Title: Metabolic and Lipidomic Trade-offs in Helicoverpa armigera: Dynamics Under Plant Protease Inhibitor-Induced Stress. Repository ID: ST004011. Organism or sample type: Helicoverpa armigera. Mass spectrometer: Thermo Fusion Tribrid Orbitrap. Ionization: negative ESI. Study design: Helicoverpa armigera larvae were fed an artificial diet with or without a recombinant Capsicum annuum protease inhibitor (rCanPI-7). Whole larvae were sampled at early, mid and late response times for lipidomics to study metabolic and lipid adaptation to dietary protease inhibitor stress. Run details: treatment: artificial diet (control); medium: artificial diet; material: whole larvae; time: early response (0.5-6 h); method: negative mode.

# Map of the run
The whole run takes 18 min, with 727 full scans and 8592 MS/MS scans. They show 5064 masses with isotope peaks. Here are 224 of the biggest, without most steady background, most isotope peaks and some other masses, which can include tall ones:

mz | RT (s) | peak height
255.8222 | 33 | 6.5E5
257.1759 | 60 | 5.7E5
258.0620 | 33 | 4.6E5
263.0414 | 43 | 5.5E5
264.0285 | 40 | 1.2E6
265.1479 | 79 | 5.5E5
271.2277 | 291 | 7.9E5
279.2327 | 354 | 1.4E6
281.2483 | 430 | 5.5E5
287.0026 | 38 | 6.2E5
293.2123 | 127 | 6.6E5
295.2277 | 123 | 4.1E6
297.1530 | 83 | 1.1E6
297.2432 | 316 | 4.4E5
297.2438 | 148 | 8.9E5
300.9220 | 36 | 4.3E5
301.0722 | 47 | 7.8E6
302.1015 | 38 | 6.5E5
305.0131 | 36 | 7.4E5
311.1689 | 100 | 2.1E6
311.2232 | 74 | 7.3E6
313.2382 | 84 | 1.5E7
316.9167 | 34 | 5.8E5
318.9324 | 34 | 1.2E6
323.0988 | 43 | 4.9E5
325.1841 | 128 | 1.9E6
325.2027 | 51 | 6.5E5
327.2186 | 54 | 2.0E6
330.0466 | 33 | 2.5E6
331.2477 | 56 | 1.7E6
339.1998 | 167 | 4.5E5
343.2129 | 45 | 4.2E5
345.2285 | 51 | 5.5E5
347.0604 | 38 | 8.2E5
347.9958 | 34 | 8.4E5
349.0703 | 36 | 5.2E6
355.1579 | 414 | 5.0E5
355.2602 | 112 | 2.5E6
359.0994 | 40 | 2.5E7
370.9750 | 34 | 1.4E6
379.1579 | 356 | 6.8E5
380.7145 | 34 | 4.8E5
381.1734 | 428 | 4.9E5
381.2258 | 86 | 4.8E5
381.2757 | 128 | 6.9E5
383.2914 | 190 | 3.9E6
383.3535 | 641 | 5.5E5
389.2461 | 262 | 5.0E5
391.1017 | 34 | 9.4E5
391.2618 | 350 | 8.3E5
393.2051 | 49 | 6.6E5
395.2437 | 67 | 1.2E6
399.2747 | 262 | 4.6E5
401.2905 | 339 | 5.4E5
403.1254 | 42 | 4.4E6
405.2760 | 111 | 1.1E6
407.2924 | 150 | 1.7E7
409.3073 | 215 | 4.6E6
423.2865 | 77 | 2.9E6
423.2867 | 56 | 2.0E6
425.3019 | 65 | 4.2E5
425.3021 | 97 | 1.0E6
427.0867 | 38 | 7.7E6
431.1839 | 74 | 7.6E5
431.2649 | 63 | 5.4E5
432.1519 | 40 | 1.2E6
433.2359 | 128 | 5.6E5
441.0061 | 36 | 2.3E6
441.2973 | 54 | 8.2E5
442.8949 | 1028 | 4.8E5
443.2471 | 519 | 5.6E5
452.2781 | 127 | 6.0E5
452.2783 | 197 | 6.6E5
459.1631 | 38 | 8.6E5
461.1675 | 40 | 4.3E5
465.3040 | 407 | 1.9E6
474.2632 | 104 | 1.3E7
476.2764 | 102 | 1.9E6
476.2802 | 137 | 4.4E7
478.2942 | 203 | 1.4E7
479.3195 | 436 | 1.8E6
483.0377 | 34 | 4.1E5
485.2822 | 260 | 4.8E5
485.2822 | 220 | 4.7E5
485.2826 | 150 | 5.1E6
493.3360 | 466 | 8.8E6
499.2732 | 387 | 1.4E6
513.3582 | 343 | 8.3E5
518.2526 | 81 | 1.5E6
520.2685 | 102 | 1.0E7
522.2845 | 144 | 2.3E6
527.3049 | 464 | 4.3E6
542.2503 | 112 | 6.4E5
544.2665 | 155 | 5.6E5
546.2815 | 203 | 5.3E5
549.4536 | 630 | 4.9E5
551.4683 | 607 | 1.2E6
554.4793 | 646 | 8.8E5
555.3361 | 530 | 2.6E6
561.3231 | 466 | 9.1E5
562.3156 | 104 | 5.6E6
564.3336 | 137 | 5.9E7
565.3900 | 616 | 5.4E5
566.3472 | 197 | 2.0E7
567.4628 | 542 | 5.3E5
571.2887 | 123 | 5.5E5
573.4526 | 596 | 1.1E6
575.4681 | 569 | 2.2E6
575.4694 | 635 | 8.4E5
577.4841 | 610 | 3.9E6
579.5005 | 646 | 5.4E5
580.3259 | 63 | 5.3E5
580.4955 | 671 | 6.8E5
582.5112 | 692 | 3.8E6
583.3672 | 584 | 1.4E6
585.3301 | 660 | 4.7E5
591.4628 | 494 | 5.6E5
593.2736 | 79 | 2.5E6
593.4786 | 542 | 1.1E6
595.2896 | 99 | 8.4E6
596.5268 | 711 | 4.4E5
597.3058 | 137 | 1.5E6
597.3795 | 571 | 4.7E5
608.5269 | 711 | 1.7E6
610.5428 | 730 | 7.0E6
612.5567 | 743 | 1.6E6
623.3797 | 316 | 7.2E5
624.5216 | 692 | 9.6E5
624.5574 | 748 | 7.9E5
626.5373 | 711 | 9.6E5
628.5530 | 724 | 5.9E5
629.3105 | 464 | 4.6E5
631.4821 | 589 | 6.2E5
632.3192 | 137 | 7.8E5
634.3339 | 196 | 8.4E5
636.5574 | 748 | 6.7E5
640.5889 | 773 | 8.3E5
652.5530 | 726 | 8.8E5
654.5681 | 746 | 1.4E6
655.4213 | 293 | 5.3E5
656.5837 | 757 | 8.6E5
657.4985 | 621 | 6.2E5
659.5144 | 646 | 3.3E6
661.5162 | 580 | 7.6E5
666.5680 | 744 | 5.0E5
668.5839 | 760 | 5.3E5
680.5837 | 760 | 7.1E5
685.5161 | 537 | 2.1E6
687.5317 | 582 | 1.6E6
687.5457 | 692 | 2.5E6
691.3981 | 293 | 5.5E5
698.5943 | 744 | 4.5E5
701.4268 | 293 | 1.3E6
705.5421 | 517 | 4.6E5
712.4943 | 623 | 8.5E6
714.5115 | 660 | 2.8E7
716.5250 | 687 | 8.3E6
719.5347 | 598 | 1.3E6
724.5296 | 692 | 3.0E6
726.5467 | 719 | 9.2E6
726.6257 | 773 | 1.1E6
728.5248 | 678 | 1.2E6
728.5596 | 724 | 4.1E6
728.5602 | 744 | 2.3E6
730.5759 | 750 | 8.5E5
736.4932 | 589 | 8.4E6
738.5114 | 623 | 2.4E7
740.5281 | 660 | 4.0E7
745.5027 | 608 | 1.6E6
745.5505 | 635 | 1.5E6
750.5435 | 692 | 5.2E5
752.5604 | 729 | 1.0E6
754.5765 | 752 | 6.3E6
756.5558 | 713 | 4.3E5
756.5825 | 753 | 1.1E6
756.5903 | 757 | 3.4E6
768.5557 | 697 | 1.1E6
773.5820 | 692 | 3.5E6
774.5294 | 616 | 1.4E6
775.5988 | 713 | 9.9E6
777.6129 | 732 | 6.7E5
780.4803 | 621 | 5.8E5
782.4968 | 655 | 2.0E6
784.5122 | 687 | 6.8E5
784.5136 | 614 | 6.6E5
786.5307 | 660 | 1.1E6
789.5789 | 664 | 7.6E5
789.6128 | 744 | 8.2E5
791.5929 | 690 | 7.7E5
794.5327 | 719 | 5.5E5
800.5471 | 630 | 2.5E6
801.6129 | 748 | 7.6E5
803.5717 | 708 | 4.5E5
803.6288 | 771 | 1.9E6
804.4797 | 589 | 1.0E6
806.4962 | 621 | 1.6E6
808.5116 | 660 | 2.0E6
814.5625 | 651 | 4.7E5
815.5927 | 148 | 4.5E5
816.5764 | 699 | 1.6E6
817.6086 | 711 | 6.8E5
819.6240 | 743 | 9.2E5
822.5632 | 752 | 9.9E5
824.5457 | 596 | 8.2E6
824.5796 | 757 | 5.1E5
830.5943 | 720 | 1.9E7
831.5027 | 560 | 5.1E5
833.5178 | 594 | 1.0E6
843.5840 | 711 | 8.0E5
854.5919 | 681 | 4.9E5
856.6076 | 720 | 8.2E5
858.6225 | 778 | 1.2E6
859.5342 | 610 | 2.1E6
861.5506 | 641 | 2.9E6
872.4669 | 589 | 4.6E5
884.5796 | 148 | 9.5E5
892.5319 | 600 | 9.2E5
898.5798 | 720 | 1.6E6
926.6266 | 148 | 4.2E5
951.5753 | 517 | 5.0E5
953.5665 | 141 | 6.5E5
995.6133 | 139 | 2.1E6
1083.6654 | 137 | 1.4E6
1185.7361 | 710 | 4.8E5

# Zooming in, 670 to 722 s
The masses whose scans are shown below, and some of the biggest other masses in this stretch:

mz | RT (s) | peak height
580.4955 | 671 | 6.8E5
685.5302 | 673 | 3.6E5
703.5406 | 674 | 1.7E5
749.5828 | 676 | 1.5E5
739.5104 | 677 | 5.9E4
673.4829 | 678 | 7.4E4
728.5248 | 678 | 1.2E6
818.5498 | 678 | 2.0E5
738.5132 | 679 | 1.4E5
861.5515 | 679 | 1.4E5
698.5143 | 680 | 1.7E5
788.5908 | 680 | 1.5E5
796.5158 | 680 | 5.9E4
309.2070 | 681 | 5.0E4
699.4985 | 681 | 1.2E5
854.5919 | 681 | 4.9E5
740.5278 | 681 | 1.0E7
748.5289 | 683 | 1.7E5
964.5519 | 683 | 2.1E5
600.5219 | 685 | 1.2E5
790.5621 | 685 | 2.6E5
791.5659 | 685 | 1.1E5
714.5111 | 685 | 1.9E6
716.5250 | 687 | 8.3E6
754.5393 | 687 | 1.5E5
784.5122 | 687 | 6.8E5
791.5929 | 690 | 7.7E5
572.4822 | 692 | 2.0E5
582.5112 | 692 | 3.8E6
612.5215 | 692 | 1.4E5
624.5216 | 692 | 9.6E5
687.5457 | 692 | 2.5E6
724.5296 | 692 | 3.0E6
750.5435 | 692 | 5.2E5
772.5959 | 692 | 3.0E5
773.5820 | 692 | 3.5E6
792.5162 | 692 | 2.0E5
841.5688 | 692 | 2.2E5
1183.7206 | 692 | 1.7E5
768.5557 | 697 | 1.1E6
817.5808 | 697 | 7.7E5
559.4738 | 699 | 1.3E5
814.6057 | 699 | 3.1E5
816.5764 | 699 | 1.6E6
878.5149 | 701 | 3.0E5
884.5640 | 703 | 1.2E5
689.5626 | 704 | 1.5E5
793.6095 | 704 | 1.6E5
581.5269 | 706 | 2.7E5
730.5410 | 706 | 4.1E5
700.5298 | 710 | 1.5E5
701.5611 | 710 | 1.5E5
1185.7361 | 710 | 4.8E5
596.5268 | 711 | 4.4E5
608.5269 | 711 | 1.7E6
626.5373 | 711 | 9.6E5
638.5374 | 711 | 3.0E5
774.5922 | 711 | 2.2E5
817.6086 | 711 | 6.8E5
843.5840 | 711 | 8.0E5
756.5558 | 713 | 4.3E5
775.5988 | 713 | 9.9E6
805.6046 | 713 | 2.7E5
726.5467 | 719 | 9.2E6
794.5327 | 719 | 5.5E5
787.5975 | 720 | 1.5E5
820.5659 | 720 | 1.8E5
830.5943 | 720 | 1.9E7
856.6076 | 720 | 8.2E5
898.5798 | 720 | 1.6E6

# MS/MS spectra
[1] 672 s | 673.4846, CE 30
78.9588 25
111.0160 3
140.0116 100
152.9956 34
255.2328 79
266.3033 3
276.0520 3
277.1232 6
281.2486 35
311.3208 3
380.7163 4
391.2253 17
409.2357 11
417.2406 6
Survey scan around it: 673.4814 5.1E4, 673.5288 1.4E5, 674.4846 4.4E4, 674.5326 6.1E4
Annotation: Ion C37H70O8P-, likely [M-H]- of C37H71O8P; structure open. Confidence 0.99. Class: Glycerophospholipids.
Peak formulas, by exact mass: 78.9588 O3P-; 140.0116 C6H4O4-•; 152.9956 C3H6O5P-; 255.2328 C16H31O2-; 277.1232 C19H17O2-; 281.2486 C18H33O2-; 391.2253 C19H36O6P-; 409.2357 C19H38O7P-; 417.2406 C21H38O6P-

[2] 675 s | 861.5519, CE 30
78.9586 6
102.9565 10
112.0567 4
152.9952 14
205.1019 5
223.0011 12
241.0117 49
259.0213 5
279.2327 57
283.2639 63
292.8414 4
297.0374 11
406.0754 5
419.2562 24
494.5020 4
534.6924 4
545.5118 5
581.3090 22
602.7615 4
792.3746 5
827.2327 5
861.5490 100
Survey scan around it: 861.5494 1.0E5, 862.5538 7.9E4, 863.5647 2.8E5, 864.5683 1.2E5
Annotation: Level 3: PI 18:0_18:2 | C45H83O13P | [M-H]-. Double-bond positions are not determined.
Peak formulas, by exact mass: 78.9586 O3P-; 152.9952 C3H6O5P-; 205.1019 C16H13-; 223.0011 C6H8O7P-; 241.0117 C6H10O8P-; 259.0213 C6H12O9P-; 279.2327 C18H31O2-; 283.2639 C18H35O2-; 297.0374 C9H14O9P-; 419.2562 C21H40O6P-; 581.3090 C27H50O11P-; 861.5490 C45H82O13P- precursor

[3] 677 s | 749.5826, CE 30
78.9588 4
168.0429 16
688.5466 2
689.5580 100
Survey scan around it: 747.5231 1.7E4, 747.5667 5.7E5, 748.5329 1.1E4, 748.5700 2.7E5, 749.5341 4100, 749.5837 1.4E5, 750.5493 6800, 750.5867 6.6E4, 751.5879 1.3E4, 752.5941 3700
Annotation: SM 34:0;O2, C39H81N2O6P, [M+HCOO]-; sphingomyelin by its class-specific fragments. Only the total of carbons and double bonds is known.
Peak formulas, by exact mass: 168.0429 C4H11NO4P-; 689.5580 C38H78N2O6P- loss of C2H4O2

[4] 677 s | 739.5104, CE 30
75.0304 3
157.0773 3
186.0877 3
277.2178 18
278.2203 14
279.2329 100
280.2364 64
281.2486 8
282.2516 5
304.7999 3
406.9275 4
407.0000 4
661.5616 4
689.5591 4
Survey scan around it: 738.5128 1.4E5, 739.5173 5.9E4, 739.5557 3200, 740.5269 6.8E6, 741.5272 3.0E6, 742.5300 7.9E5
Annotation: [M-H]- of PE 36:4, C41H74NO8P. What was isolated is the M+1 isotope of that ion. Confidence 0.91.

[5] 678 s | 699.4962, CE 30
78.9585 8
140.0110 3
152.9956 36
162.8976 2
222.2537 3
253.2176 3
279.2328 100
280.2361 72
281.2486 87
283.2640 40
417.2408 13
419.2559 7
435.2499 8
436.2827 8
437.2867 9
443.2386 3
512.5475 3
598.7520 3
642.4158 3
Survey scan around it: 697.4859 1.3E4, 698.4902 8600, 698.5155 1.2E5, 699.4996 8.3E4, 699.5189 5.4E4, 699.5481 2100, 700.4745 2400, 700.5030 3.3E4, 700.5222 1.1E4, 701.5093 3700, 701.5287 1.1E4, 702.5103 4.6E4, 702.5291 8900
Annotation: PA 36:2, C39H73O8P, [M-H]-; phosphatidic acid by its class-specific fragments. Sum composition; the individual chains are not resolved.
Peak formulas, by exact mass: 78.9585 O3P-; 152.9956 C3H6O5P-; 279.2328 C18H31O2-; 281.2486 C18H33O2-; 283.2640 C18H35O2-; 417.2408 C21H38O6P-; 419.2559 C21H40O6P-; 435.2499 C21H40O7P-

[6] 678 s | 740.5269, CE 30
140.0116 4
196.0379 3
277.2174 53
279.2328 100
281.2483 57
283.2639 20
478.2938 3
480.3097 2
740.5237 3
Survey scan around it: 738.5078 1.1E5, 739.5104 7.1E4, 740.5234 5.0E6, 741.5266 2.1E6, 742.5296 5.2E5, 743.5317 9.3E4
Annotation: PE 36:3, C41H76NO8P, [M-H]-; phosphatidylethanolamine by its class-specific fragments.
Peak formulas, by exact mass: 140.0116 C2H7NO4P-; 277.2174 C18H29O2-; 279.2328 C18H31O2-; 281.2483 C18H33O2-; 283.2639 C18H35O2-; 740.5237 C41H75NO8P- precursor

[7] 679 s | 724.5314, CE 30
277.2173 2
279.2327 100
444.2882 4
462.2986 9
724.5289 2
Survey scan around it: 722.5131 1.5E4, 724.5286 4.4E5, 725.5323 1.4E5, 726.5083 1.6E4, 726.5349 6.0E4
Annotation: Ion C41H75NO7P-, likely [M-H]- of C41H76NO7P; structure open. Confidence 1.00.
Peak formulas, by exact mass: 279.2327 C18H31O2-; 462.2986 C23H45NO6P-; 724.5289 C41H75NO7P- precursor

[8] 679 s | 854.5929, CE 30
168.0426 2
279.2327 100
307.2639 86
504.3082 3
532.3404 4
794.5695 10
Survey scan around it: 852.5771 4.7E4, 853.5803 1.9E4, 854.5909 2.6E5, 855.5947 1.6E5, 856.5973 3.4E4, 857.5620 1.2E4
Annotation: Lipid: PC 18:2_20:2 (C46H84NO8P, [M+HCOO]-).
Peak formulas, by exact mass: 279.2327 C18H31O2-; 307.2639 C20H35O2-; 532.3404 C27H51NO7P-; 794.5695 C45H81NO8P- loss of C2H4O2

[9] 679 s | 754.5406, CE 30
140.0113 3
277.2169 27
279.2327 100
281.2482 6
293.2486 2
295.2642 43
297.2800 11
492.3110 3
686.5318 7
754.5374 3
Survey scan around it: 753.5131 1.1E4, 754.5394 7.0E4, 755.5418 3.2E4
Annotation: phosphatidylethanolamine; PE 18:2_19:1; C42H78NO8P; [M-H]-. Chain lengths come from the fragments; sn-positions and double-bond positions are open.
Peak formulas, by exact mass: 277.2169 C18H29O2-; 279.2327 C18H31O2-; 281.2482 C18H33O2-; 295.2642 C19H35O2-; 297.2800 C19H37O2-; 754.5374 C42H77NO8P- precursor

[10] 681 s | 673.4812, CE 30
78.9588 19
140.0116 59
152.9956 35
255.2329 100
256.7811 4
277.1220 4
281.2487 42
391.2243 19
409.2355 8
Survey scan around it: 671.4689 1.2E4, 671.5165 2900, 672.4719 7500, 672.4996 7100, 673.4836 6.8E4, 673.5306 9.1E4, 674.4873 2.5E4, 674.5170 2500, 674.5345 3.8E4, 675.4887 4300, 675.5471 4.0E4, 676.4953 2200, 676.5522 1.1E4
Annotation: Ion C37H70O8P-, likely [M-H]- of C37H71O8P; structure open. Confidence 0.99. Class: Glycerophospholipids.
Peak formulas, by exact mass: 78.9588 O3P-; 140.0116 C6H4O4-•; 152.9956 C3H6O5P-; 255.2329 C16H31O2-; 281.2487 C18H33O2-; 391.2243 C19H36O6P-; 409.2355 C19H38O7P-

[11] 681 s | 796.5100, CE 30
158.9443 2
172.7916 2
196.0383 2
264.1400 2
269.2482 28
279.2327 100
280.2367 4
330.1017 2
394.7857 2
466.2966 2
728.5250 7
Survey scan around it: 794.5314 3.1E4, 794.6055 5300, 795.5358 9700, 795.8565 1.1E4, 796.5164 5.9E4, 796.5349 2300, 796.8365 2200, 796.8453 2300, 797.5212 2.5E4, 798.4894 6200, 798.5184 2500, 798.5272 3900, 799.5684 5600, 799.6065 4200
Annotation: Ion formula probably C41H76NNaO10P-.
Peak formulas, by exact mass: 269.2482 C17H33O2-; 279.2327 C18H31O2-; 728.5250 C40H75NO8P- loss of CHNaO2

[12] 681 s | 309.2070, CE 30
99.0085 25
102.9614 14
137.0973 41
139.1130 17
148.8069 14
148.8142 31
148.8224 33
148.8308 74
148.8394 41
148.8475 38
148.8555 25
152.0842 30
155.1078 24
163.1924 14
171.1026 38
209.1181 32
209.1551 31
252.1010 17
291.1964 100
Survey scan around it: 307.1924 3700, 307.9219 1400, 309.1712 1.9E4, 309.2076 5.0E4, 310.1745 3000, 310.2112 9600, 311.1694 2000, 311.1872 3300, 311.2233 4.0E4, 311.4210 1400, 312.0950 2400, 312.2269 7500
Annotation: Ion formula C18H29O4-; adduct and structure open. Confidence 1.00. Class: Fatty Acyls.
Peak formulas, by exact mass: 99.0085 C4H3O3-; 137.0973 C9H13O-; 139.1130 C9H15O-; 152.0842 C9H12O2-•; 155.1078 C9H15O2-; 171.1026 C9H15O3-; 209.1181 C12H17O3-; 209.1551 C13H21O2-; 291.1964 C18H27O3- loss of H2O

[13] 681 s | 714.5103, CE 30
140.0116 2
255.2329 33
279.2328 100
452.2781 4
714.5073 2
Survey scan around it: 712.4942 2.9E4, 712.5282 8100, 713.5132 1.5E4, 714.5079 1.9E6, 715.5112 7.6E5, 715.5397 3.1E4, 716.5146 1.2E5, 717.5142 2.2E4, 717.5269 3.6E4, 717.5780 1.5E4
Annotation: Lipid: PE 16:0_18:2 (C39H74NO8P, [M-H]-). Double-bond positions are not determined.
Peak formulas, by exact mass: 255.2329 C16H31O2-; 279.2328 C18H31O2-; 714.5073 C39H73NO8P- precursor

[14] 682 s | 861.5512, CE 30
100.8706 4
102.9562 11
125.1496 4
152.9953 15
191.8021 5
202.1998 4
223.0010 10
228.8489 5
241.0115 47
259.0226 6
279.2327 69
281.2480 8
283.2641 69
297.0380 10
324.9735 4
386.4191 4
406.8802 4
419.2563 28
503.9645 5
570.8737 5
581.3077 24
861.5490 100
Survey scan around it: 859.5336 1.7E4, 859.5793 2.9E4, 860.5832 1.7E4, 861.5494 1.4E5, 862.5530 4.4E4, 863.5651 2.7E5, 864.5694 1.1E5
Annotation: Level 3: PI 18:0_18:2 | C45H83O13P | [M-H]-.
Peak formulas, by exact mass: 152.9953 C3H6O5P-; 223.0010 C6H8O7P-; 241.0115 C6H10O8P-; 259.0226 C6H12O9P-; 279.2327 C18H31O2-; 281.2480 C18H33O2-; 283.2641 C18H35O2-; 297.0380 C9H14O9P-; 419.2563 C21H40O6P-; 581.3077 C27H50O11P-; 861.5490 C45H82O13P- precursor

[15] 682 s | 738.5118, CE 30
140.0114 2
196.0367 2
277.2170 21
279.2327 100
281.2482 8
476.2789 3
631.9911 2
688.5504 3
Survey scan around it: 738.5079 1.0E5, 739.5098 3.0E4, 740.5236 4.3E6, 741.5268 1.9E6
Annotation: Lipid: PE 18:2_18:2 (C41H74NO8P, [M-H]-).
Peak formulas, by exact mass: 277.2170 C18H29O2-; 279.2327 C18H31O2-; 281.2482 C18H33O2-

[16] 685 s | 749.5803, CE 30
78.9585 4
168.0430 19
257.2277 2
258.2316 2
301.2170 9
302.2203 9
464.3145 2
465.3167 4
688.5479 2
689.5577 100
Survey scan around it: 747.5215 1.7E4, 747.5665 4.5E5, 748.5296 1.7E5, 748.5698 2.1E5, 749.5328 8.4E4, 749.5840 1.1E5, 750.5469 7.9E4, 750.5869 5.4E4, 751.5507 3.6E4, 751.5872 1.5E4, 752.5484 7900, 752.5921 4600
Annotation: Level 3: SM 34:0;O2 | C39H81N2O6P | [M+HCOO]-. Sum composition; the individual chains are not resolved.
Peak formulas, by exact mass: 168.0430 C4H11NO4P-; 301.2170 C20H29O2-; 689.5577 C38H78N2O6P- loss of C2H4O2

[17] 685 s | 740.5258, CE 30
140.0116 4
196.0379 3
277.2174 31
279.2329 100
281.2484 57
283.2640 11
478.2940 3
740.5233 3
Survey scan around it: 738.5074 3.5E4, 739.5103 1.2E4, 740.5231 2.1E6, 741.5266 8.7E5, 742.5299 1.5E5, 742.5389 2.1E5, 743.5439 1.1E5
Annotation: Level 3: PE 18:1_18:2 | C41H76NO8P | [M-H]-. Chain lengths come from the fragments; sn-positions and double-bond positions are open.
Peak formulas, by exact mass: 277.2174 C18H29O2-; 279.2329 C18H31O2-; 281.2484 C18H33O2-; 283.2640 C18H35O2-; 740.5233 C41H75NO8P- precursor

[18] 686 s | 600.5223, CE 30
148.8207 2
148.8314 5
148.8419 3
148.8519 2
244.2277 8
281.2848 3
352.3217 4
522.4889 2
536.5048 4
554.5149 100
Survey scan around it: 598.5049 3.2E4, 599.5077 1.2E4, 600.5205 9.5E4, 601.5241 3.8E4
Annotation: Ion formula C35H70NO6-; adduct and structure open. Confidence 0.99. Class: Sphingolipids.
Peak formulas, by exact mass: 244.2277 C14H30NO2-; 554.5149 C34H68NO4- loss of CH2O2

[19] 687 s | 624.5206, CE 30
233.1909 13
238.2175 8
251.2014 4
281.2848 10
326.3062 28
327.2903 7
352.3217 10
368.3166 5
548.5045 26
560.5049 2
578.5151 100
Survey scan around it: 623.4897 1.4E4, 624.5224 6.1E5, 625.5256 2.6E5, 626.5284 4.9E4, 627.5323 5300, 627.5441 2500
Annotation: Ion formula C37H70NO6-; adduct and structure open. Confidence 0.97. Class: Fatty Acyls.
Peak formulas, by exact mass: 233.1909 C16H25O-; 238.2175 C15H28NO-; 251.2014 C16H27O2-; 281.2848 C19H37O-; 326.3062 C20H40NO2-; 327.2903 C20H39O3-; 352.3217 C22H42NO2-; 368.3166 C22H42NO3-; 548.5045 C35H66NO3- loss of C2H4O3; 578.5151 C36H68NO4- loss of CH2O2

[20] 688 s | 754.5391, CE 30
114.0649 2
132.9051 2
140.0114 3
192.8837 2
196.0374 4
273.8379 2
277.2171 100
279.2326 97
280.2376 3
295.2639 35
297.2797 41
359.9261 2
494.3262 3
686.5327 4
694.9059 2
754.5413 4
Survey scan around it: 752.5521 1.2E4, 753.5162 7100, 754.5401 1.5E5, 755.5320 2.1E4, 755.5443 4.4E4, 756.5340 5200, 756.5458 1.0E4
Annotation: PE 37:3, C42H78NO8P, [M-H]-; phosphatidylethanolamine by its class-specific fragments. Only the total of carbons and double bonds is known.
Peak formulas, by exact mass: 277.2171 C18H29O2-; 279.2326 C18H31O2-; 295.2639 C19H35O2-; 297.2797 C19H37O2-; 754.5413 C42H77NO8P- precursor

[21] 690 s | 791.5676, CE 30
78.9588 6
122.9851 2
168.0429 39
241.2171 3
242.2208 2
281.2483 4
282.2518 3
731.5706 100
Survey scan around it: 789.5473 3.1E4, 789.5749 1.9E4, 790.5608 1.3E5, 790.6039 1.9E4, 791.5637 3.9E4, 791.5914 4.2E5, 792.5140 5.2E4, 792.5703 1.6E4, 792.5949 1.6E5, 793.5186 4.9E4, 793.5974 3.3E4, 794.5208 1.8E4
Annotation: Ion formula probably C42H81NO10P-. What was isolated is the M+1 isotope of that ion. The spectrum may be mixed.

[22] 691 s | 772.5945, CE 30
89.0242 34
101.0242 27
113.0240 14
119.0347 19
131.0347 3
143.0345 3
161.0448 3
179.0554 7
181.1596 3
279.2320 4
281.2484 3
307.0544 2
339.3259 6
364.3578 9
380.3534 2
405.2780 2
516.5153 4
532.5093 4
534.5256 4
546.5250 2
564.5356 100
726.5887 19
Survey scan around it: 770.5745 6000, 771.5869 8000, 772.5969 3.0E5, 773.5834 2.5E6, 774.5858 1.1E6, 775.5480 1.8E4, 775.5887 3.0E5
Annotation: Ion formula C43H82NO10-; adduct and structure open. Confidence 1.00. Class: Sphingolipids.
Peak formulas, by exact mass: 89.0242 C3H5O3-; 101.0242 C4H5O3-; 113.0240 C5H5O3-; 119.0347 C4H7O4-; 179.0554 C6H11O6-; 339.3259 C22H43O2-; 364.3578 C24H46NO-; 516.5153 C35H66NO-; 534.5256 C35H68NO2-; 564.5356 C36H70NO3-; 726.5887 C42H80NO8- loss of CH2O2

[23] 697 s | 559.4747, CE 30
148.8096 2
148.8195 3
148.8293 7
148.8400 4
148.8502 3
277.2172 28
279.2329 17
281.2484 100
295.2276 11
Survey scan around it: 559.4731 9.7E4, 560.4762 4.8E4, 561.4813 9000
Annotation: Ion formula C36H63O4-; adduct and structure open. Confidence 1.00. Class: Fatty Acyls.
Peak formulas, by exact mass: 277.2172 C18H29O2-; 279.2329 C18H31O2-; 281.2484 C18H33O2-; 295.2276 C18H31O3-

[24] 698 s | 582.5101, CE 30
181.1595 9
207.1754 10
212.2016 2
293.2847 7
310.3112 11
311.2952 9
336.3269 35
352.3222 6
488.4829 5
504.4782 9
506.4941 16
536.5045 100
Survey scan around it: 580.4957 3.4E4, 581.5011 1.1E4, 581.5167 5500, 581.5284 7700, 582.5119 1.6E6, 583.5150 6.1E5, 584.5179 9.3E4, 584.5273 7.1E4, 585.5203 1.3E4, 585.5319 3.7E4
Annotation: Ion formula C35H68NO5-; adduct and structure open. Confidence 0.99.
Peak formulas, by exact mass: 181.1595 C12H21O-; 207.1754 C14H23O-; 293.2847 C20H37O-; 310.3112 C20H40NO-; 311.2952 C20H39O2-; 336.3269 C22H42NO-; 352.3222 C22H42NO2-; 488.4829 C33H62NO- loss of C2H6O4; 504.4782 C33H62NO2- loss of C2H6O3; 506.4941 C33H64NO2- loss of C2H4O3; 536.5045 C34H66NO3- loss of CH2O2

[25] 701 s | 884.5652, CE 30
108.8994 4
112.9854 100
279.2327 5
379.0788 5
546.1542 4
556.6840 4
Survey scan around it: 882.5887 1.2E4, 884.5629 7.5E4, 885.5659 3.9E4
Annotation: Ion formula C45H84NNaO12P-; adduct and structure open. This ion alone may not settle the call. Confidence 0.95.
Peak formulas, by exact mass: 112.9854 C2H2NaO4-; 279.2327 C18H31O2-

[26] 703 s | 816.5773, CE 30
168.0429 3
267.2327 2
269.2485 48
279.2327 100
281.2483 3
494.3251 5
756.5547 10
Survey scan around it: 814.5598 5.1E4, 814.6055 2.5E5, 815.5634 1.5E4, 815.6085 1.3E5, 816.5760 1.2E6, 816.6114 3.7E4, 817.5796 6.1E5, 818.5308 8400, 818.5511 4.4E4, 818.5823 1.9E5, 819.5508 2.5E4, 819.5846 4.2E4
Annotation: Fragments are those of a phosphatidylcholine. Mass fits PC 17:0_18:2, C43H82NO8P, as [M+HCOO]-. Double-bond positions are not determined.
Peak formulas, by exact mass: 269.2485 C17H33O2-; 279.2327 C18H31O2-; 494.3251 C24H49NO7P-; 756.5547 C42H79NO8P- loss of C2H4O2

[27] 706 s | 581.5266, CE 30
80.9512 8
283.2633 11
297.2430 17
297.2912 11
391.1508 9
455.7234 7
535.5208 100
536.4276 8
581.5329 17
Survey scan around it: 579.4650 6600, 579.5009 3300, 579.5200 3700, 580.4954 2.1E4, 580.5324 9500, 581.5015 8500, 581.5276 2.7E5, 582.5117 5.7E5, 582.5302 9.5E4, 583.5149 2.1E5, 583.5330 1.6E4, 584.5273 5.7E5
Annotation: Ion formula probably C35H69N2O4-. Confidence 0.78.
Peak formulas, by exact mass: 283.2633 C18H35O2-; 297.2430 C18H33O3-; 297.2912 C18H37N2O-; 535.5208 C34H67N2O2- loss of CH2O2

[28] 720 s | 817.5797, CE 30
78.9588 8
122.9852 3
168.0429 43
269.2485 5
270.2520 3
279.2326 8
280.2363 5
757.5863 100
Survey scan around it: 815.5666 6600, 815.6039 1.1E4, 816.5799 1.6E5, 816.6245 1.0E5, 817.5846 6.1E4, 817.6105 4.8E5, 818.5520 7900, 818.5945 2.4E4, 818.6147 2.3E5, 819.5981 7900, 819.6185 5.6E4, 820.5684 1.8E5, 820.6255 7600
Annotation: Ion formula C44H83NO10P-; adduct and structure open. What was isolated is the M+1 isotope of that ion. The spectrum may be mixed.

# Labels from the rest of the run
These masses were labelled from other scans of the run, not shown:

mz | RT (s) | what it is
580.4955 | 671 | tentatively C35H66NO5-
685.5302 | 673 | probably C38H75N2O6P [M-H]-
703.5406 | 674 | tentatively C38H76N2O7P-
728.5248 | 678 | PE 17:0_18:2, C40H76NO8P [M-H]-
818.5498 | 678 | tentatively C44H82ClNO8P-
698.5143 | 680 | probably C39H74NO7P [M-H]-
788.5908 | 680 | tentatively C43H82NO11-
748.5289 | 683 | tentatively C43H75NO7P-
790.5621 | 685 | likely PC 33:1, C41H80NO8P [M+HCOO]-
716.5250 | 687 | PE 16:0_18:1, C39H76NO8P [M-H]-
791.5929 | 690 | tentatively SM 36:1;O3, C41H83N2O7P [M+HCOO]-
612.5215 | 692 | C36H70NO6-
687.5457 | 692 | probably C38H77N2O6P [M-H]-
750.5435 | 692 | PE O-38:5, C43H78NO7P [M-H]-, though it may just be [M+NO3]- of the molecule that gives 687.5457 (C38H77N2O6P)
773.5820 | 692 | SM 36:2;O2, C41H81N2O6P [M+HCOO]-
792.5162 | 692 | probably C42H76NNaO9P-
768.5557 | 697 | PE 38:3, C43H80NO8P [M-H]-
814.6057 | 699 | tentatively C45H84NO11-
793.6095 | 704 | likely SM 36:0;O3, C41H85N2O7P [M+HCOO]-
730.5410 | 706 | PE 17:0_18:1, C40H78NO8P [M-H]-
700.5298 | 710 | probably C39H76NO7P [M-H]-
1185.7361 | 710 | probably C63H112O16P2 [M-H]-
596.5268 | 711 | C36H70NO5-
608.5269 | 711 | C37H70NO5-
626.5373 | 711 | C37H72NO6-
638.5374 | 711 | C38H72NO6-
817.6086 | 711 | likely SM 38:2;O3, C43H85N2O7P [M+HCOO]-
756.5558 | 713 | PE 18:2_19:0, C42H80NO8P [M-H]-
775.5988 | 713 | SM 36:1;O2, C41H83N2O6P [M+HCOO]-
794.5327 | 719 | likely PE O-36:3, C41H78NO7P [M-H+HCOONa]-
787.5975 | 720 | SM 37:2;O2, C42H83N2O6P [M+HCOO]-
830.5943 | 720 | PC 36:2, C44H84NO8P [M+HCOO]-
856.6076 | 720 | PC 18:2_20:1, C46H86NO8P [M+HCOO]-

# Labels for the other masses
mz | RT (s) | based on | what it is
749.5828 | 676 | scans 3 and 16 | SM 34:0;O2, C39H81N2O6P [M+HCOO]-
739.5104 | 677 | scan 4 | perhaps an isotope peak of C41H73NO8P-
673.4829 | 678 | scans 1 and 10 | probably C37H71O8P [M-H]-
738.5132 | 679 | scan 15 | PE 18:2_18:2, C41H74NO8P [M-H]-
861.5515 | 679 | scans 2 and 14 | PI 18:0_18:2, C45H83O13P [M-H]-
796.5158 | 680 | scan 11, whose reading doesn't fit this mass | unassigned
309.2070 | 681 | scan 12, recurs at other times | C18H29O4- (perhaps background, or a peak's tail)
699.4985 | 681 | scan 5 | PA 36:2, C39H73O8P [M-H]-
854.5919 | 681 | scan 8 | PC 18:2_20:2, C46H84NO8P [M+HCOO]-
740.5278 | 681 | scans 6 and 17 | PE 36:3, C41H76NO8P [M-H]-
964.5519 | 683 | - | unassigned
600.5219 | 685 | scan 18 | C35H70NO6-
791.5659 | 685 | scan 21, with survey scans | probably an isotope peak of 790.5621
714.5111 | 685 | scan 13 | PE 16:0_18:2, C39H74NO8P [M-H]-
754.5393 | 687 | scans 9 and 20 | PE 18:2_19:1, C42H78NO8P [M-H]-
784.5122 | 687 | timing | probably [M-H+HCOONa]- of the molecule that gives 716.5250 (PE 16:0_18:1)
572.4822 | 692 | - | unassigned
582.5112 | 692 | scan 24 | C35H68NO5-
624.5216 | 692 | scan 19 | C37H70NO6-
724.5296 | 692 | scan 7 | probably C41H76NO7P [M-H]-
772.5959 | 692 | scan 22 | C43H82NO10-
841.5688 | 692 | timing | probably [M+HCOO+HCOONa]- of the molecule that gives 773.5820 (SM 36:2;O2)
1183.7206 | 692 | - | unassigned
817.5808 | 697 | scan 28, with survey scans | probably an isotope peak of 816.5764
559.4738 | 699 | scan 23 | C36H63O4-
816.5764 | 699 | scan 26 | PC 17:0_18:2, C43H82NO8P [M+HCOO]-
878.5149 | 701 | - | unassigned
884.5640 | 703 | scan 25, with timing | probably [M+HCOO+HCOONa]- of the molecule that gives 816.5764 (PC 17:0_18:2)
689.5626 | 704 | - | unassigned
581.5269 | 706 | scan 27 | tentatively C35H69N2O4-
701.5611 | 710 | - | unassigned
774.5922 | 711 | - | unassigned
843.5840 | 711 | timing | probably [M+HCOO+HCOONa]- of the molecule that gives 775.5988 (SM 36:1;O2)
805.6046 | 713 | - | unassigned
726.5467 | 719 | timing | probably [M-H]- of the molecule that gives 794.5327 (likely PE O-36:3)
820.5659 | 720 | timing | probably [M+Cl]- of the molecule that gives 830.5943 (PC 36:2)
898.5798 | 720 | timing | probably [M+HCOO+HCOONa]- of the molecule that gives 830.5943 (PC 36:2)

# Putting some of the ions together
- At 687 s, 2 masses probably come from one molecule, PE 16:0_18:1 (C39H76NO8P): 716.5250 [M-H]- and 784.5122 [M-H+HCOONa]-.
- At 692 s, 2 masses probably come from one molecule, SM 36:2;O2 (C41H81N2O6P): 773.5820 [M+HCOO]- and 841.5688 [M+HCOO+HCOONa]-.
- At 699 s, 2 masses probably come from one molecule, PC 17:0_18:2 (C43H82NO8P): 816.5764 [M+HCOO]- and 884.5640 [M+HCOO+HCOONa]-.
- At 713 s, 2 masses probably come from one molecule, SM 36:1;O2 (C41H83N2O6P): 775.5988 [M+HCOO]- and 843.5840 [M+HCOO+HCOONa]-.
- At 719 s, 2 masses probably come from one molecule, likely PE O-36:3 (C41H78NO7P): 794.5327 [M-H+HCOONa]- and 726.5467 [M-H]-.
- At 720 s, 3 masses probably come from one molecule, PC 36:2 (C44H84NO8P): 830.5943 [M+HCOO]-, 820.5659 [M+Cl]- and 898.5798 [M+HCOO+HCOONa]-.